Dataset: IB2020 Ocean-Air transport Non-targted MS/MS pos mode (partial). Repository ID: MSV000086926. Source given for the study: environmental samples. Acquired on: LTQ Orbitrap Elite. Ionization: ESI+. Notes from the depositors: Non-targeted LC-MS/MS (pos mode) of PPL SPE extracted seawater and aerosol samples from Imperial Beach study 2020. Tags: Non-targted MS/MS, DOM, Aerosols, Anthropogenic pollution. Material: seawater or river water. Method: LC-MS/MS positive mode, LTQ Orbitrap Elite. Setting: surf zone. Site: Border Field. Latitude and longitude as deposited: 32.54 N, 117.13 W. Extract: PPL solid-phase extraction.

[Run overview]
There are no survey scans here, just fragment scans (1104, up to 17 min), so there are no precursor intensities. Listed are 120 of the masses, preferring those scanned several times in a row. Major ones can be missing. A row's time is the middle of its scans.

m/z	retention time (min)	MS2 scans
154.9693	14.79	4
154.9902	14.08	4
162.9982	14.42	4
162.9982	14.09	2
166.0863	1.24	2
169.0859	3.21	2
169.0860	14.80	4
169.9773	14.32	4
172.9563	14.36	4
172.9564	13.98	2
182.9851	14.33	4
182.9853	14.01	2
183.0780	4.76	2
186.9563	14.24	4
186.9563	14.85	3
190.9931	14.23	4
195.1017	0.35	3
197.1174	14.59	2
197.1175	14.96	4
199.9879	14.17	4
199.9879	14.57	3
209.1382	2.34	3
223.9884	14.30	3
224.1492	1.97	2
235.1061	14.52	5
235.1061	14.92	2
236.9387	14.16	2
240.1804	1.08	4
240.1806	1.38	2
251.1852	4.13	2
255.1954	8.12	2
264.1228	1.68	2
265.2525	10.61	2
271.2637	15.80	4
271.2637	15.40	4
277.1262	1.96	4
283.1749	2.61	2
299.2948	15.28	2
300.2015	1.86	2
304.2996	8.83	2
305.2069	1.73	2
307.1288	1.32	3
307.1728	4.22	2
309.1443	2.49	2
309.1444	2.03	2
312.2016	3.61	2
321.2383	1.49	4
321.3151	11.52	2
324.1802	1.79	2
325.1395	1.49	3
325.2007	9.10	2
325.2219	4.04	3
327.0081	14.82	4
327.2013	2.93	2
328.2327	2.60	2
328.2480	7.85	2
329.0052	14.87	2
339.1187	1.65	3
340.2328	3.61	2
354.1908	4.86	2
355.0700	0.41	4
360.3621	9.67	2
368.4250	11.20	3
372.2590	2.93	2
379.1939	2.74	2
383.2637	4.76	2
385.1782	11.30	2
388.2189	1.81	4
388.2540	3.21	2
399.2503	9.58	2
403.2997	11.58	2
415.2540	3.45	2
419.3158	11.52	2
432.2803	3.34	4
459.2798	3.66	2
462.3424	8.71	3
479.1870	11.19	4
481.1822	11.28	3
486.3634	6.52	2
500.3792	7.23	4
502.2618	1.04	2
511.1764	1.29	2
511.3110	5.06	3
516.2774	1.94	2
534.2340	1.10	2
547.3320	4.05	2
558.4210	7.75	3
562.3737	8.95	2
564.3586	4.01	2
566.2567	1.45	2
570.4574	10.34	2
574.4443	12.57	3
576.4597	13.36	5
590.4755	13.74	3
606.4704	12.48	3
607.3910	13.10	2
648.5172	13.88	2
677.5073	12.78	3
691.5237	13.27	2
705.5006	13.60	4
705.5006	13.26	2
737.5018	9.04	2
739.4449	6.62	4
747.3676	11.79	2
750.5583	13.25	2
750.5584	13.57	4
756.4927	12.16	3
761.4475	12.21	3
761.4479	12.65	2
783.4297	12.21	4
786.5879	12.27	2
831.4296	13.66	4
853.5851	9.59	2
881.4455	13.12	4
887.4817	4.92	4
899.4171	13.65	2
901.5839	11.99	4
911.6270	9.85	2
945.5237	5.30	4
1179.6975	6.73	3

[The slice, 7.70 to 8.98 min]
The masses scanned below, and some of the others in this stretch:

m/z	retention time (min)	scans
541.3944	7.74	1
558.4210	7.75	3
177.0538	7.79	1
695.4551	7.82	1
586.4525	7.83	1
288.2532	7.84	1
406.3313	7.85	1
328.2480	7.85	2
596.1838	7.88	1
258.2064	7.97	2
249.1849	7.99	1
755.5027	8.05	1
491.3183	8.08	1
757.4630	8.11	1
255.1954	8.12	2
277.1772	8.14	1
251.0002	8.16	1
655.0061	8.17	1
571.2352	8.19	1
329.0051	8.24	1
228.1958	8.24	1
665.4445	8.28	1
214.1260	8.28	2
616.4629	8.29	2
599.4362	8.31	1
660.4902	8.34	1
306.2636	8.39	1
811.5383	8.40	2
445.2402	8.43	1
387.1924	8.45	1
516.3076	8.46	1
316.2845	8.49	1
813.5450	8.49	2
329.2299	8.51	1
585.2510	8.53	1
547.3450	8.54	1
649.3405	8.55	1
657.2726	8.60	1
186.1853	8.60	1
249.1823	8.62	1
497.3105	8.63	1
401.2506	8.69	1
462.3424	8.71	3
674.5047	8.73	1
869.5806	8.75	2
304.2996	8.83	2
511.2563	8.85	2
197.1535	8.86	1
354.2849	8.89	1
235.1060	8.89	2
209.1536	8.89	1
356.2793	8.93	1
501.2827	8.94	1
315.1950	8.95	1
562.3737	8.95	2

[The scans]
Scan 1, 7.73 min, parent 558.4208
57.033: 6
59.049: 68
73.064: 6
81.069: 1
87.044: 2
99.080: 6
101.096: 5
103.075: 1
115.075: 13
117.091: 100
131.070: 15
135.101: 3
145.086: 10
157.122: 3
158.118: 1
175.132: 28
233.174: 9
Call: PPG (9), CC(O)COC(C)COC(C)COC(C)COC(C)COC(C)COC(C)COC(C)COC(C)CO; C27H56O10, [M+NH4]+. No standard was run. Confidence 0.94. Likely class: Organooxygen compounds.
Possible structures for C27H56O10 [M+NH4]+ (probability):
PPG (9), CC(O)COC(C)COC(C)COC(C)COC(C)COC(C)COC(C)COC(C)COC(C)CO (94%)
none of these (6%)
Peaks:
m/z 57.033 C3H5O+
m/z 59.049 C3H7O+
m/z 73.064 C4H9O+
m/z 99.080 C6H11O+
m/z 101.096 C6H13O+
m/z 115.075 C6H11O2+
m/z 117.091 C6H13O2+
m/z 131.070 C6H11O3+
m/z 145.086 C7H13O3+
m/z 175.132 C9H19O3+
m/z 233.174 C12H25O4+

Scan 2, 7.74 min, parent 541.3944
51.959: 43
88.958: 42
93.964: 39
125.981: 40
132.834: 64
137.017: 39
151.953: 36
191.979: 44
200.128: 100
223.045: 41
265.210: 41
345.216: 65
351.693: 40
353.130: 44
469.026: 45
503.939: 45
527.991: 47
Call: Tentative composition C27H57O10+. A better scan would help confirm this.

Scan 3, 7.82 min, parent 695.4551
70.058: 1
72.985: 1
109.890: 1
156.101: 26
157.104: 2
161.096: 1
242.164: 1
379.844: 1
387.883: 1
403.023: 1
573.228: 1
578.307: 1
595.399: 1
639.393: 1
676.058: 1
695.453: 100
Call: Tentative composition C33H68NaO13+. This ion alone may not settle the call.

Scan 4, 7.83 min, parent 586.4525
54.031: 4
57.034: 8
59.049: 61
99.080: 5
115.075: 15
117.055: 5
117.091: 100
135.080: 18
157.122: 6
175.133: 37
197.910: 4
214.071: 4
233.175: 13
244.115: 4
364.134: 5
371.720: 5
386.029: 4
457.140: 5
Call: Tentative composition C29H64NO10+. Confidence 0.51.
Peaks:
m/z 57.034 C3H5O+
m/z 59.049 C3H7O+
m/z 99.080 C6H11O+
m/z 115.075 C6H11O2+
m/z 117.055 C5H9O3+
m/z 117.091 C6H13O2+
m/z 135.080 C9H11O+
m/z 157.122 C9H17O2+
m/z 175.133 C9H19O3+
m/z 214.071 C9H12NO5+

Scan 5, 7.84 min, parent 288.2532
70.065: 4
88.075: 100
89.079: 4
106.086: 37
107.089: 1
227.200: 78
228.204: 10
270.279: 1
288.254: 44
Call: [M+H]+ of C16H33NO3: Lauryl diethanolamide, CCCCCCCCCCCC(=O)N(CCO)CCO, or an isomer much like it. Confidence 0.96. Likely class: Fatty Acyls.
Possible structures for C16H33NO3 [M+H]+ (probability):
Lauryl diethanolamide, CCCCCCCCCCCC(=O)N(CCO)CCO (15%)
none of these (85%)
Peaks:
m/z 70.065 C4H8N+
m/z 88.075 C4H10NO+
m/z 106.086 C4H12NO2+
m/z 227.200 C14H27O2+
m/z 288.254 C16H34NO3+ (precursor)

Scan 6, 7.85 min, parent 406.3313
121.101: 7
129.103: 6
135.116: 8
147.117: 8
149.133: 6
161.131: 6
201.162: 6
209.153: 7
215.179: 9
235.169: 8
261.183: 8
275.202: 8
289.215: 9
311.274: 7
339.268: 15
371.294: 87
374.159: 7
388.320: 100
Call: Likely formula C25H43NO3 ([M+H]+, ion C25H44NO3+). Confidence 0.88. Likely class: Steroids and steroid derivatives.
Possible structures for C25H43NO3 [M+H]+ (probability):
COC(=O)CCC(C)C1CCC2C3CCC4CC(N)CCC4(C)C3CC(O)C12C (in silico) (11%)
COC(=O)CCC(C)C1CCC2C3C(O)CC4CC(N)CCC4(C)C3CCC12C (4%)
COC(=O)CCC(C)C1CCC2C3CCC4CC(O)CCC4(C)C3CC(N)C12C (3%)
none of these (82%)
Peaks:
m/z 121.101 C9H13+
m/z 135.116 C10H15+
m/z 147.117 C11H15+
m/z 149.133 C11H17+
m/z 161.131 C12H17+
m/z 201.162 C15H21+
m/z 209.153 C13H21O2+
m/z 215.179 C16H23+
m/z 235.169 C15H23O2+
m/z 261.183 C17H25O2+
m/z 289.215 C19H29O2+
m/z 339.268 C24H35O+
m/z 371.294 C25H39O2+
m/z 388.320 C25H42NO2+

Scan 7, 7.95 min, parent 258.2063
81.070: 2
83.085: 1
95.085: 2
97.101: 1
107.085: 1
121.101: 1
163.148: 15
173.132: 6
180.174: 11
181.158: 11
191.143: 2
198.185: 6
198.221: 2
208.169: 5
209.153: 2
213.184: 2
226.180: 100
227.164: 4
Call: Likely formula C14H27NO3 ([M+H]+, ion C14H28NO3+). Confidence 0.97. Likely class: Fatty Acyls.
Possible structures for C14H27NO3 [M+H]+ (probability):
COC(=O)CCCCCCCCCCCC(N)=O (in silico) (9%)
14-amino-14-oxotetradecanoic acid, NC(=O)CCCCCCCCCCCCC(=O)O (in silico) (3%)
none of these (88%)
Peaks:
m/z 163.148 C12H19+
m/z 173.132 C13H17+
m/z 180.174 C12H22N+
m/z 181.158 C12H21O+
m/z 198.185 C12H24NO+
m/z 208.169 C13H22NO+
m/z 226.180 C13H24NO2+

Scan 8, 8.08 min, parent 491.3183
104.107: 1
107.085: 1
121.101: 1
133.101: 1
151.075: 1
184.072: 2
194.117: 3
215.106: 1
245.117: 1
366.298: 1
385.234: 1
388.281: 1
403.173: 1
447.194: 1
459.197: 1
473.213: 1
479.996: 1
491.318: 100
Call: Small ions: 133.101 C10H13+, 121.101 C9H13+, 107.085 C8H11+, 104.107 C5H14NO+. Often a marker: 104.107 (choline); isomers are possible.

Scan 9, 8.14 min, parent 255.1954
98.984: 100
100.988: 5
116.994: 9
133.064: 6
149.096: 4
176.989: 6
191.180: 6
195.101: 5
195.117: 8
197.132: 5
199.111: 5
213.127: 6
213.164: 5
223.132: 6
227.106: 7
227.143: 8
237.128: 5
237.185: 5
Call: Likely formula C15H26O3 ([M+H]+, ion C15H27O3+).

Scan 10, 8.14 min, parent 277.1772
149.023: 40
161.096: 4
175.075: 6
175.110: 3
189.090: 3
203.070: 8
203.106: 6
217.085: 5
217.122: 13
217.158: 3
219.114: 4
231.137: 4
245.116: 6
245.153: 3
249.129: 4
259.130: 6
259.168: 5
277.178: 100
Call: Elutes with scan 9, and the two masses fit one molecule, C15H26O3, as [M+H]+ there and [M+Na]+ here. That would make the ion C15H26NaO3+.

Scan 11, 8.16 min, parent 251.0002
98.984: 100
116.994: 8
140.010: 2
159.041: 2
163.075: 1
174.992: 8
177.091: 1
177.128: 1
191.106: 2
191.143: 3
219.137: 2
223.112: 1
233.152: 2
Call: Likely formula C6H13Cl2O4P ([M+H]+, ion C6H14Cl2O4P+). Confidence 0.80. Likely class: Organic phosphoric acids and derivatives.
Possible structures for C6H13Cl2O4P [M+H]+ (probability):
Bis-(1-chloro-2-propyl) phosphate, CC(CCl)OP(=O)(O)OC(C)CCl (46%)
none of these (54%)

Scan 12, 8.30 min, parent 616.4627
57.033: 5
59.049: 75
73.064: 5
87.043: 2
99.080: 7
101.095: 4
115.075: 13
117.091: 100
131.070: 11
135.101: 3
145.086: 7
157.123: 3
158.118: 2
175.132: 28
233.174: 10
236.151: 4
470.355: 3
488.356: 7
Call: [M+NH4]+ of C30H62O11, probably PPG (10), CC(O)COC(C)COC(C)COC(C)COC(C)COC(C)COC(C)COC(C)COC(C)COC(C)CO. Confidence 0.79. Likely class: Organooxygen compounds.
Possible structures for C30H62O11 [M+NH4]+ (probability):
PPG (10), CC(O)COC(C)COC(C)COC(C)COC(C)COC(C)COC(C)COC(C)COC(C)COC(C)CO (79%)
CC(O)COC(C)COC(C)COC(C)COC(C)COCC(C)OCC(C)OCC(C)OCC(C)OCC(C)O (6%)
none of these (15%)
Peaks:
m/z 57.033 C3H5O+
m/z 59.049 C3H7O+
m/z 73.064 C4H9O+
m/z 99.080 C6H11O+
m/z 101.095 C6H13O+
m/z 115.075 C6H11O2+
m/z 117.091 C6H13O2+
m/z 131.070 C6H11O3+
m/z 145.086 C7H13O3+
m/z 175.132 C9H19O3+
m/z 233.174 C12H25O4+

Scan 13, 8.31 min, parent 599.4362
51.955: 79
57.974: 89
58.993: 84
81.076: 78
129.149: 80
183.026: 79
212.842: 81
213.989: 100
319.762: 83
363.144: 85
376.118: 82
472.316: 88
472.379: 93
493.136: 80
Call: The ion is C30H63O11+. A better scan would help confirm this.

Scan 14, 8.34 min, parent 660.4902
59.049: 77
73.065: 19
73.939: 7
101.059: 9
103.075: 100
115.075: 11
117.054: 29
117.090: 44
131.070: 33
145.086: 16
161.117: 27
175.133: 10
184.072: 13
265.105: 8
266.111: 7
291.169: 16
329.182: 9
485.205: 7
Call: Likely formula C32H66O12 ([M+NH4]+, ion C32H70NO12+). A better scan would help confirm this. Confidence 0.85.
Peaks:
m/z 59.049 C3H7O+
m/z 73.065 C4H9O+
m/z 101.059 C5H9O2+
m/z 103.075 C5H11O2+
m/z 115.075 C6H11O2+
m/z 117.054 C5H9O3+
m/z 117.090 C6H13O2+
m/z 131.070 C6H11O3+
m/z 145.086 C7H13O3+
m/z 161.117 C8H17O3+
m/z 175.133 C9H19O3+

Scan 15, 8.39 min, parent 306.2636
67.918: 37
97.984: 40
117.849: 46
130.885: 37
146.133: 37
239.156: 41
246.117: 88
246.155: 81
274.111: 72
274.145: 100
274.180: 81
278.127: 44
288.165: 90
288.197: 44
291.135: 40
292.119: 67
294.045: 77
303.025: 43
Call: Tentative composition C16H36NO4+. This ion alone may not settle the call.

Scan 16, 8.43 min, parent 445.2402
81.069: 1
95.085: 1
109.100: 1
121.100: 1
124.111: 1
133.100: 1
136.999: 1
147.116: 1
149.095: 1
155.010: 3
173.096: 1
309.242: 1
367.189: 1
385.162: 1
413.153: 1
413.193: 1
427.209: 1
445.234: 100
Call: Small ions: 133.100 C10H13+, 121.100 C9H13+, 109.100 C8H13+, 95.085 C7H11+, 81.069 C6H9+.

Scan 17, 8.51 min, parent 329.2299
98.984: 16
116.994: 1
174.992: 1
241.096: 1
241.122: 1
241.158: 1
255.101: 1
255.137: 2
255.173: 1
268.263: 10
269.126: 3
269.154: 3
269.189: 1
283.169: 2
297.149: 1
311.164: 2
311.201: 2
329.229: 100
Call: The ion is C16H34NaO5+. This ion alone may not settle the call.

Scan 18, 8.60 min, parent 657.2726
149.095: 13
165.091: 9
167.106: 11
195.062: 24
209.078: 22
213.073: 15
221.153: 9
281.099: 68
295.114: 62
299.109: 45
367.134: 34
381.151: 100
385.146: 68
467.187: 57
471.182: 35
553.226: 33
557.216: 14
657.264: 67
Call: Small ions: 167.106 C10H15O2+, 165.091 C10H13O2+, 149.095 C10H13O+.

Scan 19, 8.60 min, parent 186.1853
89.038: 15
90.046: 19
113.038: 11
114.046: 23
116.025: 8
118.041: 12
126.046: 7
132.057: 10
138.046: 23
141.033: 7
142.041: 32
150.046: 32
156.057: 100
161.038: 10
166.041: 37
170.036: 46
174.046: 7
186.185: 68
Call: No annotation.

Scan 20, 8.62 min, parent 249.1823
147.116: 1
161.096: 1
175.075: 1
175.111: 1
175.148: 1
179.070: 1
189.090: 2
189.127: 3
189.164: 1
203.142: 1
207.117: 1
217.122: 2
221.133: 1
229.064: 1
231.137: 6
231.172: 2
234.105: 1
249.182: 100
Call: The ion is C14H26NaO2+. This ion alone may not settle the call.

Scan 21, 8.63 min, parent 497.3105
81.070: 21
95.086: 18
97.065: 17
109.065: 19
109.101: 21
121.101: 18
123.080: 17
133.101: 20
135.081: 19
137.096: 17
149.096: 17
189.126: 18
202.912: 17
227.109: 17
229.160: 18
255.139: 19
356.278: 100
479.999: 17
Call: Tentative composition C27H45O8+. Confidence 0.59.
Peaks:
m/z 81.070 C6H9+
m/z 95.086 C7H11+
m/z 97.065 C6H9O+
m/z 109.065 C7H9O+
m/z 109.101 C8H13+
m/z 121.101 C9H13+
m/z 123.080 C8H11O+
m/z 133.101 C10H13+
m/z 135.081 C9H11O+
m/z 137.096 C9H13O+
m/z 149.096 C10H13O+
m/z 189.126 C13H17O+

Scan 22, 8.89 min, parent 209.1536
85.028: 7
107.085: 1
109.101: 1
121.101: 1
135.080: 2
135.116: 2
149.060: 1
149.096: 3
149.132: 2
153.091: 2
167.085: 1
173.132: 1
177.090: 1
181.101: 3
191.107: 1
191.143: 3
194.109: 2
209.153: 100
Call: Likely formula C13H20O2 ([M+H]+, ion C13H21O2+). Confidence 0.87.
Peaks:
m/z 85.028 C4H5O2+
m/z 107.085 C8H11+
m/z 109.101 C8H13+
m/z 121.101 C9H13+
m/z 135.080 C9H11O+
m/z 135.116 C10H15+
m/z 149.096 C10H13O+
m/z 149.132 C11H17+
m/z 153.091 C9H13O2+
m/z 173.132 C13H17+
m/z 191.143 C13H19O+
m/z 209.153 C13H21O2+ (precursor)

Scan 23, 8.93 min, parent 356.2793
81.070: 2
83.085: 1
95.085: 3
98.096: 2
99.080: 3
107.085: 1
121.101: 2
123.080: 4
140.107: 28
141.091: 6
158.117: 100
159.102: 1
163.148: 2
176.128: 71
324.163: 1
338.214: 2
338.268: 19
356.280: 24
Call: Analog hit: a known compound | CC(C)CC1NC(=O)CCCCCCCC(C)OC(=O)CC1O | [M+H]+ | delta +28.0313 | +C2H4. Likely C20H37NO4, observed as [M+H]+. The link is tentative.
Peaks:
m/z 107.085 C8H11+
m/z 123.080 C8H11O+
m/z 140.107 C8H14NO+
m/z 158.117 C8H16NO2+
m/z 163.148 C12H19+
m/z 176.128 C8H18NO3+
m/z 338.268 C20H36NO3+
m/z 356.280 C20H38NO4+ (precursor)

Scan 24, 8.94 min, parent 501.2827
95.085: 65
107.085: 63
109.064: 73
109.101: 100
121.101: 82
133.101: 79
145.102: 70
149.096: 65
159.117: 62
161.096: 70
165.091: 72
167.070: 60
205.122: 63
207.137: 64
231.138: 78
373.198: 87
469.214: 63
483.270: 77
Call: Tentative composition C27H42NaO7+. A better scan would help confirm this. Confidence 0.77.
Peaks:
m/z 95.085 C7H11+
m/z 107.085 C8H11+
m/z 109.064 C7H9O+
m/z 109.101 C8H13+
m/z 121.101 C9H13+
m/z 133.101 C10H13+
m/z 145.102 C11H13+
m/z 149.096 C10H13O+
m/z 159.117 C12H15+
m/z 161.096 C11H13O+
m/z 165.091 C10H13O2+
m/z 167.070 C9H11O3+
m/z 205.122 C13H17O2+
m/z 207.137 C13H19O2+
m/z 231.138 C15H19O2+
m/z 373.198 C20H30NaO5+
m/z 483.270 C27H40NaO6+

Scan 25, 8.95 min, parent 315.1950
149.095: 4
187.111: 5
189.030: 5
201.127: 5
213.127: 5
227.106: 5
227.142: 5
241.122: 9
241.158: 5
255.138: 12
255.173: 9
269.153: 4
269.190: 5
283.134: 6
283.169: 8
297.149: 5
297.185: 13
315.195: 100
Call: The ion is C20H27O3+. Confidence 0.99.
Peaks:
m/z 149.095 C10H13O+
m/z 187.111 C13H15O+
m/z 201.127 C14H17O+
m/z 213.127 C15H17O+
m/z 227.106 C15H15O2+
m/z 227.142 C16H19O+
m/z 241.122 C16H17O2+
m/z 241.158 C17H21O+
m/z 255.138 C17H19O2+
m/z 255.173 C18H23O+
m/z 269.153 C18H21O2+
m/z 269.190 C19H25O+
m/z 283.169 C19H23O2+
m/z 315.195 C20H27O3+ (precursor)

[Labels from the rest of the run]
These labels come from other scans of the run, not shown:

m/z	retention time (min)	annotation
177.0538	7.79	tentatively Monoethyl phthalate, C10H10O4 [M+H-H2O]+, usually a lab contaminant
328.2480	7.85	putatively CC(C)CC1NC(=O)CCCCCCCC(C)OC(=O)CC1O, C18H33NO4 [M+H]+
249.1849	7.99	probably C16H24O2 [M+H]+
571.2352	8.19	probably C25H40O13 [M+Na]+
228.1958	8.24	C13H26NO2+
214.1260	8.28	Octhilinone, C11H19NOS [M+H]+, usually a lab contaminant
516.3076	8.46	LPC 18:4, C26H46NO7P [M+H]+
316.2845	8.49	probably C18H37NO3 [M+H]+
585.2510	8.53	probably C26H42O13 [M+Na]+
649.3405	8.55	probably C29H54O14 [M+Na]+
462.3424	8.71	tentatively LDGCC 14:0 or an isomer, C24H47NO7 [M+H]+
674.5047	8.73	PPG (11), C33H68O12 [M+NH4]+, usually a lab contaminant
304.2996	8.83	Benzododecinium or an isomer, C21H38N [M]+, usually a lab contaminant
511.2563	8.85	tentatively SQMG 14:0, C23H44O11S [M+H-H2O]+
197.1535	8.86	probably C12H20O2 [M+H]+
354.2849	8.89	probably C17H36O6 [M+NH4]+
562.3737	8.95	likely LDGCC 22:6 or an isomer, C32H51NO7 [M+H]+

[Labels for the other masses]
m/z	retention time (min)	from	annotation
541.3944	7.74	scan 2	tentatively C27H57O10+
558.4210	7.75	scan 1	PPG (9), C27H56O10 [M+NH4]+, usually a lab contaminant
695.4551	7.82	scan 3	tentatively C33H68NaO13+
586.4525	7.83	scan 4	tentatively C29H64NO10+
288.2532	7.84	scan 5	Lauryl diethanolamide or an isomer, C16H33NO3 [M+H]+, usually a lab contaminant
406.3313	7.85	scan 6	probably C25H43NO3 [M+H]+
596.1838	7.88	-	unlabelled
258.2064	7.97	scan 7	probably C14H27NO3 [M+H]+
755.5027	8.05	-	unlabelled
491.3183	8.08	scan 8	unlabelled
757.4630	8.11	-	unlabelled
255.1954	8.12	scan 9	probably C15H26O3 [M+H]+
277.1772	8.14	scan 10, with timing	probably [M+Na]+ of the molecule that gives 255.1954 (C15H26O3)
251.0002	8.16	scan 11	probably C6H13Cl2O4P [M+H]+
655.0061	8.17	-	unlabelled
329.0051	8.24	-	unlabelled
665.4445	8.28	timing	probably [M+Na]+ of the molecule that gives 660.4902 (C32H66O12)
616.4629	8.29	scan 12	likely PPG (10), C30H62O11 [M+NH4]+, usually a lab contaminant
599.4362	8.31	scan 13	probably C30H63O11+
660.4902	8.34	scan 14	probably C32H66O12 [M+NH4]+
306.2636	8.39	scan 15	tentatively C16H36NO4+
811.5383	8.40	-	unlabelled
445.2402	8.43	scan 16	unlabelled
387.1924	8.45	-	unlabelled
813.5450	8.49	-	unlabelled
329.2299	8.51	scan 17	probably C16H34NaO5+
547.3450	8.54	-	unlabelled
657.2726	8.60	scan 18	unlabelled
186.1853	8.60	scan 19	unlabelled
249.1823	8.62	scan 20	probably C14H26NaO2+
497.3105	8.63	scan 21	tentatively C27H45O8+
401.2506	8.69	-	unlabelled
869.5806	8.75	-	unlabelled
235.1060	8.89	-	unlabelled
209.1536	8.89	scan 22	probably C13H20O2 [M+H]+
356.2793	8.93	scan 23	probably C20H37NO4 [M+H]+
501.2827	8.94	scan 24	tentatively C27H42NaO7+
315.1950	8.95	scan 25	C20H27O3+

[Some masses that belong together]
- At 8.12 min, 2 masses probably come from one molecule, C15H26O3: 255.1954 [M+H]+ and 277.1772 [M+Na]+.
- At 8.34 min, 2 masses probably come from one molecule, C32H66O12: 660.4902 [M+NH4]+ and 665.4445 [M+Na]+.